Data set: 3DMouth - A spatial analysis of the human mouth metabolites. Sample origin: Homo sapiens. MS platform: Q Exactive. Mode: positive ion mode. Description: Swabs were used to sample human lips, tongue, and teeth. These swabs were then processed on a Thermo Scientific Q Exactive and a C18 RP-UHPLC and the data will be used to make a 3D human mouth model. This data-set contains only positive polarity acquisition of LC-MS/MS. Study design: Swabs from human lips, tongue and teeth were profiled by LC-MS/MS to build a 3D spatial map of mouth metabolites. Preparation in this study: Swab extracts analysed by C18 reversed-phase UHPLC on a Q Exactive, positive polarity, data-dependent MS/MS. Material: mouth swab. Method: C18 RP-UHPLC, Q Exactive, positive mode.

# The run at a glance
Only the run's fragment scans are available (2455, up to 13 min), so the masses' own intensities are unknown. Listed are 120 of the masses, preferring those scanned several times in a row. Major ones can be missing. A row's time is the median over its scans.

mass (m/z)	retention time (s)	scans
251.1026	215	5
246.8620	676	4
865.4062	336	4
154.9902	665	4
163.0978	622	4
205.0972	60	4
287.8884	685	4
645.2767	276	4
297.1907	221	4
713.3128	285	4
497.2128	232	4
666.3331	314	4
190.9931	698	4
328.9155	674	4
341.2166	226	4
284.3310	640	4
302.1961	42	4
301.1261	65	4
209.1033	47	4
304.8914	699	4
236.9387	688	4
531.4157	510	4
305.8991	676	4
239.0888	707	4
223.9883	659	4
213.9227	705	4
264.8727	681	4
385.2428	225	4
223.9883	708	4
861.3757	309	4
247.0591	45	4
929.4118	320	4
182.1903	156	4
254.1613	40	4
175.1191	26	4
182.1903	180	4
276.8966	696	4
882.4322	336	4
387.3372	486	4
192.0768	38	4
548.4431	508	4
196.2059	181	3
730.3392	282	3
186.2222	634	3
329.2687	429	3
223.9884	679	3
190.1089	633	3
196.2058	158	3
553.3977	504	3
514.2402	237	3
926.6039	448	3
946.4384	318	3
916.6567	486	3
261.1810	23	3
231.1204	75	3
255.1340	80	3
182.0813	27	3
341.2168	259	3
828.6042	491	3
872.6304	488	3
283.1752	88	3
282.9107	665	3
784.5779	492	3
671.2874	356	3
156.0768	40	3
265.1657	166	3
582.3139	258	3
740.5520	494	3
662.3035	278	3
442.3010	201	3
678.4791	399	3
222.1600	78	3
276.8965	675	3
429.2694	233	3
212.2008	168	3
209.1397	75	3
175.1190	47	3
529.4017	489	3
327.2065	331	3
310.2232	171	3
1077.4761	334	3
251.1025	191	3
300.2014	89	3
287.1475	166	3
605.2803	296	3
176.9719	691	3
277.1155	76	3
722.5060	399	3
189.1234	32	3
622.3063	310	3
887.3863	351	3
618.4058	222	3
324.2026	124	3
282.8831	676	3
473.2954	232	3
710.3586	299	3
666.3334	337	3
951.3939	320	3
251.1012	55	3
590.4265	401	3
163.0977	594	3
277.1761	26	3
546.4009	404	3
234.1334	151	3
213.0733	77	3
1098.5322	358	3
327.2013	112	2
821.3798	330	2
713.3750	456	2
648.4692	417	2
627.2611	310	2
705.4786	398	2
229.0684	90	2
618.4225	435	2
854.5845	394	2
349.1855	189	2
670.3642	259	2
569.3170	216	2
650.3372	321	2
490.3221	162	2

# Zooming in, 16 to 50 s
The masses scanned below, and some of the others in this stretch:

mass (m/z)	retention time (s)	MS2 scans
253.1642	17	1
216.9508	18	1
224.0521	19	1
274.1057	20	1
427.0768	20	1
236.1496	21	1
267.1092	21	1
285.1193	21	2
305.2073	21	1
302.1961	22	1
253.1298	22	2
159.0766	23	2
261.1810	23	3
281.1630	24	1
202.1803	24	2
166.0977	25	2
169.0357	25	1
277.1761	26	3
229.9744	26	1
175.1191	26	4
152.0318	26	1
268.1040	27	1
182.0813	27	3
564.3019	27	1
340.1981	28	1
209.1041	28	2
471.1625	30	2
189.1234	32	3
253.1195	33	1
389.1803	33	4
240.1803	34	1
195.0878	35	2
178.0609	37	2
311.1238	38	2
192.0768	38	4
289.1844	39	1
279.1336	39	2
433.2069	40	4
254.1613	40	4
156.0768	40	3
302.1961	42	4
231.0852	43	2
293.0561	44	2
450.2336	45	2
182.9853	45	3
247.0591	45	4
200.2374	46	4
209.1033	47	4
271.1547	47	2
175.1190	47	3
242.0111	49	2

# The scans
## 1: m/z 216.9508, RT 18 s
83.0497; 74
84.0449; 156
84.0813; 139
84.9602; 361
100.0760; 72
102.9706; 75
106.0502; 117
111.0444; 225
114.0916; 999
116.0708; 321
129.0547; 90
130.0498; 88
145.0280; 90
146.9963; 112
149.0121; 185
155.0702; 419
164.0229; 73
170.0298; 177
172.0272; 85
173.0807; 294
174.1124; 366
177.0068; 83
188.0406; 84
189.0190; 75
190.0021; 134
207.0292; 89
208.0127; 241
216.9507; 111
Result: Formula: undetermined. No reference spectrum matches.

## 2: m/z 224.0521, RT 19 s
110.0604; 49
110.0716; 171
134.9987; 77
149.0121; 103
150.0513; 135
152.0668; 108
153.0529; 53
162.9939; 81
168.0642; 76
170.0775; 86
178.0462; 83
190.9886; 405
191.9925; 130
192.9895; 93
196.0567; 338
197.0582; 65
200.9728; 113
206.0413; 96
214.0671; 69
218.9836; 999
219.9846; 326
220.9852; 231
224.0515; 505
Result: Mass differences fit CO to 196.0567, C2H2O3 to 150.0513. Formula: undetermined. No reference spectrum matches.

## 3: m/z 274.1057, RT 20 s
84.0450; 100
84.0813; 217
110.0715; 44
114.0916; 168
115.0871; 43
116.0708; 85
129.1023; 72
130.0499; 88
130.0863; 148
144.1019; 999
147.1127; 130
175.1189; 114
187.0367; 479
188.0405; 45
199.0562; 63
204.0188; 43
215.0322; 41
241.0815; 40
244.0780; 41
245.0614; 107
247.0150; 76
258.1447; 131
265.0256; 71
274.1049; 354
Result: By mass alone: 147.1127 C6H15N2O2+, 130.0499 C5H8NO3+, 116.0708 C5H10NO2+, 114.0916 C6H12NO+, 84.0813 C5H10N+, 84.0450 C4H6NO+. Formula: undetermined. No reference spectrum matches.

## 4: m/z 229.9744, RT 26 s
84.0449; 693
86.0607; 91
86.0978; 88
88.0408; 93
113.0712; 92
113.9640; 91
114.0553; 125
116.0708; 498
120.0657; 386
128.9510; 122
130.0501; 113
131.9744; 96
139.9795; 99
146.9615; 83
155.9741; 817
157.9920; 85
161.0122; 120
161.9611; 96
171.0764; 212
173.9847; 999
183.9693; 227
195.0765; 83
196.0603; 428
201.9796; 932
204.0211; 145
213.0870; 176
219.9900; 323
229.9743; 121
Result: Mass differences fit CO to 201.9796, CH2O2 to 183.9693, C2H2O3 to 155.9741. Formula: undetermined. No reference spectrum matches.

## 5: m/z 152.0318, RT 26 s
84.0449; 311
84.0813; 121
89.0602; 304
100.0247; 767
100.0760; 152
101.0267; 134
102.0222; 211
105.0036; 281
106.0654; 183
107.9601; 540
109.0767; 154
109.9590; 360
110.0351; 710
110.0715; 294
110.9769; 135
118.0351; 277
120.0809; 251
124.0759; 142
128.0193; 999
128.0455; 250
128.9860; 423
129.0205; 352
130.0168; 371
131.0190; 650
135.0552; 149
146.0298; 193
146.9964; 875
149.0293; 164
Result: Tentative composition C5H7NNaO3+. This ion alone may not settle the call. Some main peaks are unassigned, so the spectrum may be mixed.

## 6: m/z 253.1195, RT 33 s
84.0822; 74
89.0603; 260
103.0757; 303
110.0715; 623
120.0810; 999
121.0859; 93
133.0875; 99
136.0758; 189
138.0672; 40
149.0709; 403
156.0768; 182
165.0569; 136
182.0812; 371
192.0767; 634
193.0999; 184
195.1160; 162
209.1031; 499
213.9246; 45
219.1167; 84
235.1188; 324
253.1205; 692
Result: Mass differences fit C2H4O2 to 193.0999. By mass alone: 120.0810 C8H10N+, 103.0757 C5H11O2+, 89.0603 C4H9O2+. Formula: undetermined. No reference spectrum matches.

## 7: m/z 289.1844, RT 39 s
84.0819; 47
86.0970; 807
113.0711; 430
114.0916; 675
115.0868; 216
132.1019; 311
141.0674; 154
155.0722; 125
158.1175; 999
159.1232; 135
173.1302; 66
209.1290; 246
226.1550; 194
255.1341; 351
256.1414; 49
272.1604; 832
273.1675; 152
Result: By mass alone: 86.0970 C5H12N+. Formula: undetermined. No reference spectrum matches.

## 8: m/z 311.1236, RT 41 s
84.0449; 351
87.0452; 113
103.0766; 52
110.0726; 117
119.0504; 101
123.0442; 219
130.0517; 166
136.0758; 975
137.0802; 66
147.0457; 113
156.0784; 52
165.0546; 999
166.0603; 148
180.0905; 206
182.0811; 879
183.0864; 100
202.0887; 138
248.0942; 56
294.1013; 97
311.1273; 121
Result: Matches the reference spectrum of Glutamyltyrosine. Formula C14H18N2O6, ion [M+H]+, structure Oc1ccc(CC(N=C(O)CCC(N)C(=O)O)C(=O)O)cc1. Class: Organic acids and derivatives > Carboxylic acids and derivatives.
Peak assignments: 84.0449 = C4H6NO+; 119.0504 = C8H7O+ loss of C6H12N2O5; 123.0442 = C7H7O2+ loss of C7H12N2O4; 136.0758 = C8H10NO+ tyrosine immonium; 165.0546 = C9H9O3+ loss of C5H10N2O3; 182.0811 = C9H12NO3+ loss of C5H7NO3; 311.1273 = C14H19N2O6+ (precursor)

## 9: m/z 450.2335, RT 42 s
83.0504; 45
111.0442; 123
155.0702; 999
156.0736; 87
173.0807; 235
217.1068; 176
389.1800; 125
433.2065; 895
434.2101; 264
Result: [M+NH4]+ of C20H32O10, probably 1,4,7,14,17,20-hexaoxacyclohexacosane-8,13,21,26-tetrone, O=C1CCCCC(=O)OCCOCCOC(=O)CCCCC(=O)OCCOCCO1. Class: Carboxylic acids and derivatives.
Structure candidates for C20H32O10 [M+NH4]+, most likely first: 1,4,7,14,17,20-hexaoxacyclohexacosane-8,13,21,26-tetrone, O=C1CCCCC(=O)OCCOCCOC(=O)CCCCC(=O)OCCOCCO1: 0.74; other: 0.26
Peak assignments: 111.0442 = C6H7O2+; 217.1068 = C10H17O5+; 389.1800 = C18H29O9+ loss of C2H7NO; 433.2065 = C20H33O10+ loss of NH3

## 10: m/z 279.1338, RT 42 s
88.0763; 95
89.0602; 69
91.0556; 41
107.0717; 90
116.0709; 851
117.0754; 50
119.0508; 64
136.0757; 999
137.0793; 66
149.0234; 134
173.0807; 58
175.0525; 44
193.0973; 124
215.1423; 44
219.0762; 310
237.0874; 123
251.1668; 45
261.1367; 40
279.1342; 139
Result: Level 3: C14H18N2O4 | [M+H]+ | tyrosyl-proline or isomer | NC(Cc1ccc(O)cc1)C(=O)N1CCCC1C(=O)O. (Carboxylic acids and derivatives).
Peak assignments: 116.0709 = C5H10NO2+ loss of C9H9NO2; 136.0757 = C8H10NO+ loss of C6H9NO3; 149.0234 = C8H5O3+ loss of C6H14N2O; 279.1342 = C14H19N2O4+ (precursor)

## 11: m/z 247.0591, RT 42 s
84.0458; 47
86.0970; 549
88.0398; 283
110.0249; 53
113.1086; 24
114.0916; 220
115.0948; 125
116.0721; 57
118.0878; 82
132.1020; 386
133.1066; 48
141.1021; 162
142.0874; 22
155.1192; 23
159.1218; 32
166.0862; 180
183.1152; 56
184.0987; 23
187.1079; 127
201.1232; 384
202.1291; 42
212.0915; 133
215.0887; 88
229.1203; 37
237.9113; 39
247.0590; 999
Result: Tentative composition C9H12KN4O2+. This ion alone may not settle the call.

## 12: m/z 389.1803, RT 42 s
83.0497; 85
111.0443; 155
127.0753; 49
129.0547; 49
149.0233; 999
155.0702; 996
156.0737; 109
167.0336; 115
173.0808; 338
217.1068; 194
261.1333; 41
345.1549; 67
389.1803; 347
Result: [M+H]+ of C18H28O9; best candidate, uncertain: 1,4,7,14,17-pentaoxacyclotricosane-8,13,18,23-tetrone, O=C1CCCCC(=O)OCCOC(=O)CCCCC(=O)OCCOCCO1.
Structure candidates for C18H28O9 [M+H]+, most likely first: 1,4,7,14,17-pentaoxacyclotricosane-8,13,18,23-tetrone, O=C1CCCCC(=O)OCCOC(=O)CCCCC(=O)OCCOCCO1: 0.65; other: 0.35
Peak assignments: 83.0497 = C5H7O+; 111.0443 = C6H7O2+; 127.0753 = C7H11O2+; 129.0547 = C6H9O3+; 149.0233 = C8H5O3+; 167.0336 = C8H7O4+; 217.1068 = C10H17O5+ loss of C8H12O4; 261.1333 = C12H21O6+ loss of C6H8O3; 345.1549 = C16H25O8+ loss of C2H4O; 389.1803 = C18H29O9+ (precursor)

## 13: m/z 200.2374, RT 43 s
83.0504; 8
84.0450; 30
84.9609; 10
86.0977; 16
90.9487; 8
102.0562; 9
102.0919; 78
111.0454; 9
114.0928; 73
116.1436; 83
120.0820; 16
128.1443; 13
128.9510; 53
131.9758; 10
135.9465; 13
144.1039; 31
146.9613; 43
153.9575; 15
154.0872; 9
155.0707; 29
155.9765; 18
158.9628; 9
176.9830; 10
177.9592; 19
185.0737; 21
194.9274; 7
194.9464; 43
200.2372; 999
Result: Composition C13H30N+; not identified further.

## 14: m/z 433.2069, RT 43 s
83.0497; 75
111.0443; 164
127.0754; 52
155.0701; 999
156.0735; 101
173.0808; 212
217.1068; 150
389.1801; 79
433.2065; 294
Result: [M+H]+ of C20H32O10; best candidate, uncertain: 1,4,7,14,17,20-hexaoxacyclohexacosane-8,13,21,26-tetrone, O=C1CCCCC(=O)OCCOCCOC(=O)CCCCC(=O)OCCOCCO1. Class: Carboxylic acids and derivatives.
Structure candidates for C20H32O10 [M+H]+, most likely first: 1,4,7,14,17,20-hexaoxacyclohexacosane-8,13,21,26-tetrone, O=C1CCCCC(=O)OCCOCCOC(=O)CCCCC(=O)OCCOCCO1: 0.67; other: 0.33
Peak assignments: 83.0497 = C5H7O+; 111.0443 = C6H7O2+; 127.0754 = C7H11O2+; 217.1068 = C10H17O5+; 389.1801 = C18H29O9+ loss of C2H4O; 433.2065 = C20H33O10+ (precursor)

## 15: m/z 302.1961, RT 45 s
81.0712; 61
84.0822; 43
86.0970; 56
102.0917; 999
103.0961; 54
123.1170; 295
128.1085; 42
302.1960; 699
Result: Ion C15H28NO5+, likely [M+H]+ of C15H27NO5; structure open. This scan alone may not settle the call.
Structure candidates for C15H27NO5 [M+H]+, most likely first: CC1(C)CC(O)CC(C)(C)N1CCOC(=O)CCC(=O)O: 0.42; other: 0.58
Peak assignments: 86.0970 = C5H12N+; 102.0917 = C5H12NO+; 123.1170 = C9H15+ loss of C6H13NO5; 302.1960 = C15H28NO5+ (precursor)

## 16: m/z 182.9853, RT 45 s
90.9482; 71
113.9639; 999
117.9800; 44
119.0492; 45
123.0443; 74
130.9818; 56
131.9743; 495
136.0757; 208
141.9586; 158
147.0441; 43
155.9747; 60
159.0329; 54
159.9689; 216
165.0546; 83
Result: Likely iron adduct ion: FeC5H7N2O2+.

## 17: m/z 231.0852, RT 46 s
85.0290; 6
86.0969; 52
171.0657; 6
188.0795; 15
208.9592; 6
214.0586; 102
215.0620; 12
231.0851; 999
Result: Ion C9H12N4NaO2+, likely [M+Na]+ of C9H12N4O2; structure open.
Peak assignments: 85.0290 = C4H5O2+ loss of C5H7N4Na; 188.0795 = C8H11N3NaO+ loss of HNCO; 214.0586 = C9H9N3NaO2+ loss of NH3; 231.0851 = C9H12N4NaO2+ (precursor)

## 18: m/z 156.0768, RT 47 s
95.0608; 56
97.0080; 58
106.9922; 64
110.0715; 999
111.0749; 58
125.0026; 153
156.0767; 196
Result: histidine, NC(Cc1c[nH]cn1)C(=O)O; C6H9N3O2, [M+H]+. No standard was run. Class: Carboxylic acids and derivatives.
Structure candidates for C6H9N3O2 [M+H]+, most likely first: histidine, NC(Cc1c[nH]cn1)C(=O)O: 0.94; other: 0.06
Peak assignments: 95.0608 = C5H7N2+ loss of CH3NO2; 110.0715 = C5H8N3+ histidine immonium; 156.0767 = C6H10N3O2+ (precursor)

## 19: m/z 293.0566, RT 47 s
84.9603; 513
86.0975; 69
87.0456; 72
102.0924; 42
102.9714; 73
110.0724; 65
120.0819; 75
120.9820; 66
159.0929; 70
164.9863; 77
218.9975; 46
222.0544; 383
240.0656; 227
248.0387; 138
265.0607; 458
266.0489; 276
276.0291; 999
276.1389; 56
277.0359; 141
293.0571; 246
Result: Likely iron adduct ion: FeC10H18N2O3Na+.

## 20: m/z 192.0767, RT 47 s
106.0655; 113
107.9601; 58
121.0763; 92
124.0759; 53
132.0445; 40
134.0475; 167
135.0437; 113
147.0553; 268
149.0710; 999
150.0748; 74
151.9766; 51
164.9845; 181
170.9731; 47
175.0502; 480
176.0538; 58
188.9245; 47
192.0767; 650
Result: Composition C9H10N3O2+; not identified further.
Peak assignments: 106.0655 = C7H8N+ loss of C2H2N2O2; 121.0763 = C7H9N2+ loss of C2HNO2; 124.0759 = C7H10NO+ loss of C2N2O; 132.0445 = C8H6NO+ loss of CH4N2O; 134.0475 = C7H6N2O+•; 135.0437 = C8H7O2+ loss of CH3N3; 147.0553 = C8H7N2O+ loss of CH3NO; 149.0710 = C8H9N2O+ loss of HNCO; 175.0502 = C9H7N2O2+ loss of NH3; 192.0767 = C9H10N3O2+ (precursor)

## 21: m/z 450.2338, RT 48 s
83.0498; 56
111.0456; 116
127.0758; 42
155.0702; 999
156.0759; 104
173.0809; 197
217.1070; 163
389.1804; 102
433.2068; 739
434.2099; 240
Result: [M+NH4]+ of C20H32O10, probably 1,4,7,14,17,20-hexaoxacyclohexacosane-8,13,21,26-tetrone, O=C1CCCCC(=O)OCCOCCOC(=O)CCCCC(=O)OCCOCCO1. Class: Carboxylic acids and derivatives.
Structure candidates for C20H32O10 [M+NH4]+, most likely first: 1,4,7,14,17,20-hexaoxacyclohexacosane-8,13,21,26-tetrone, O=C1CCCCC(=O)OCCOCCOC(=O)CCCCC(=O)OCCOCCO1: 0.74; other: 0.26
Peak assignments: 83.0498 = C5H7O+; 127.0758 = C7H11O2+; 217.1070 = C10H17O5+; 389.1804 = C18H29O9+ loss of C2H7NO; 433.2068 = C20H33O10+ loss of NH3

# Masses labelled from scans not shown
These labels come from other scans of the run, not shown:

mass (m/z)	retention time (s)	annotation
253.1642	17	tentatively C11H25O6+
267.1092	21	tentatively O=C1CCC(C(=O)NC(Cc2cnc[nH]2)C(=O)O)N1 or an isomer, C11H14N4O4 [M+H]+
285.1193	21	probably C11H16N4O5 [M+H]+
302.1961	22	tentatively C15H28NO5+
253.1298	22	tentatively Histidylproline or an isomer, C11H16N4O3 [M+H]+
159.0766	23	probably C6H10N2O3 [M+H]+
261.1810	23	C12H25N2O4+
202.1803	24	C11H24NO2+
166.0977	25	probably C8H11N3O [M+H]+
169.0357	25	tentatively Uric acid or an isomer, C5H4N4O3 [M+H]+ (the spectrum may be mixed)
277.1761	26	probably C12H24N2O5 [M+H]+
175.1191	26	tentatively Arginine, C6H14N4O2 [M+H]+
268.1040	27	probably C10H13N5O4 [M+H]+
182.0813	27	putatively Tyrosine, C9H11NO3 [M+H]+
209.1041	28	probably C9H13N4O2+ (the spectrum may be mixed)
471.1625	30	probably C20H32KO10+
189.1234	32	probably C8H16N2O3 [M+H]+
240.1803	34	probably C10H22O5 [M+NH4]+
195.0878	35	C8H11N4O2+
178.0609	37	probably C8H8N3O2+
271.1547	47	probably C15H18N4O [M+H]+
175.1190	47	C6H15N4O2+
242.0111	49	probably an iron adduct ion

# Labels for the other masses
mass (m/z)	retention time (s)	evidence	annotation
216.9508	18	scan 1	unassigned
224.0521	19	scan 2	unassigned
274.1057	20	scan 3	unassigned
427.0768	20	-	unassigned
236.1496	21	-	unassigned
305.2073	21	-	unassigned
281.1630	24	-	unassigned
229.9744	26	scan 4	unassigned
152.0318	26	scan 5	tentatively C5H7NNaO3+ (the spectrum may be mixed)
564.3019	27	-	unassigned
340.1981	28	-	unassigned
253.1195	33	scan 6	unassigned
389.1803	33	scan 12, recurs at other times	tentatively 1,4,7,14,17-pentaoxacyclotricosane-8,13,18,23-tetrone, C18H28O9 [M+H]+, usually a lab contaminant (perhaps background, or a peak's tail)
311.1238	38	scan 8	putatively Glutamyltyrosine, C14H18N2O6 [M+H]+
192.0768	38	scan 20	C9H10N3O2+
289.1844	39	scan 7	unassigned
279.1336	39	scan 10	tentatively tyrosyl-proline or an isomer, C14H18N2O4 [M+H]+
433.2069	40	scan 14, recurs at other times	tentatively 1,4,7,14,17,20-hexaoxacyclohexacosane-8,13,21,26-tetrone, C20H32O10 [M+H]+, usually a lab contaminant (perhaps background, or a peak's tail)
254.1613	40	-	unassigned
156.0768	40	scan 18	histidine, C6H9N3O2 [M+H]+
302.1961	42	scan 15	probably C15H27NO5 [M+H]+
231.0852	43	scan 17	probably C9H12N4O2 [M+Na]+
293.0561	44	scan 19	probably an iron adduct ion
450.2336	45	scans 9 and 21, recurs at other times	likely 1,4,7,14,17,20-hexaoxacyclohexacosane-8,13,21,26-tetrone, C20H32O10 [M+NH4]+, usually a lab contaminant (perhaps background, or a peak's tail)
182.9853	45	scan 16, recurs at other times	probably an iron adduct ion (perhaps background, or a peak's tail)
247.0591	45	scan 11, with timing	probably [M+K]+ of the molecule that gives 231.0852 (C9H12N4O2)
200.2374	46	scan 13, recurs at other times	probably C13H30N+ (perhaps background, or a peak's tail)
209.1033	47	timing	probably [M+H]+ of the molecule that gives 231.0852 (C9H12N4O2)

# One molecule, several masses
- At 43 s, 3 masses probably come from one molecule, C9H12N4O2: 231.0852 [M+Na]+, 209.1033 [M+H]+ and 247.0591 [M+K]+.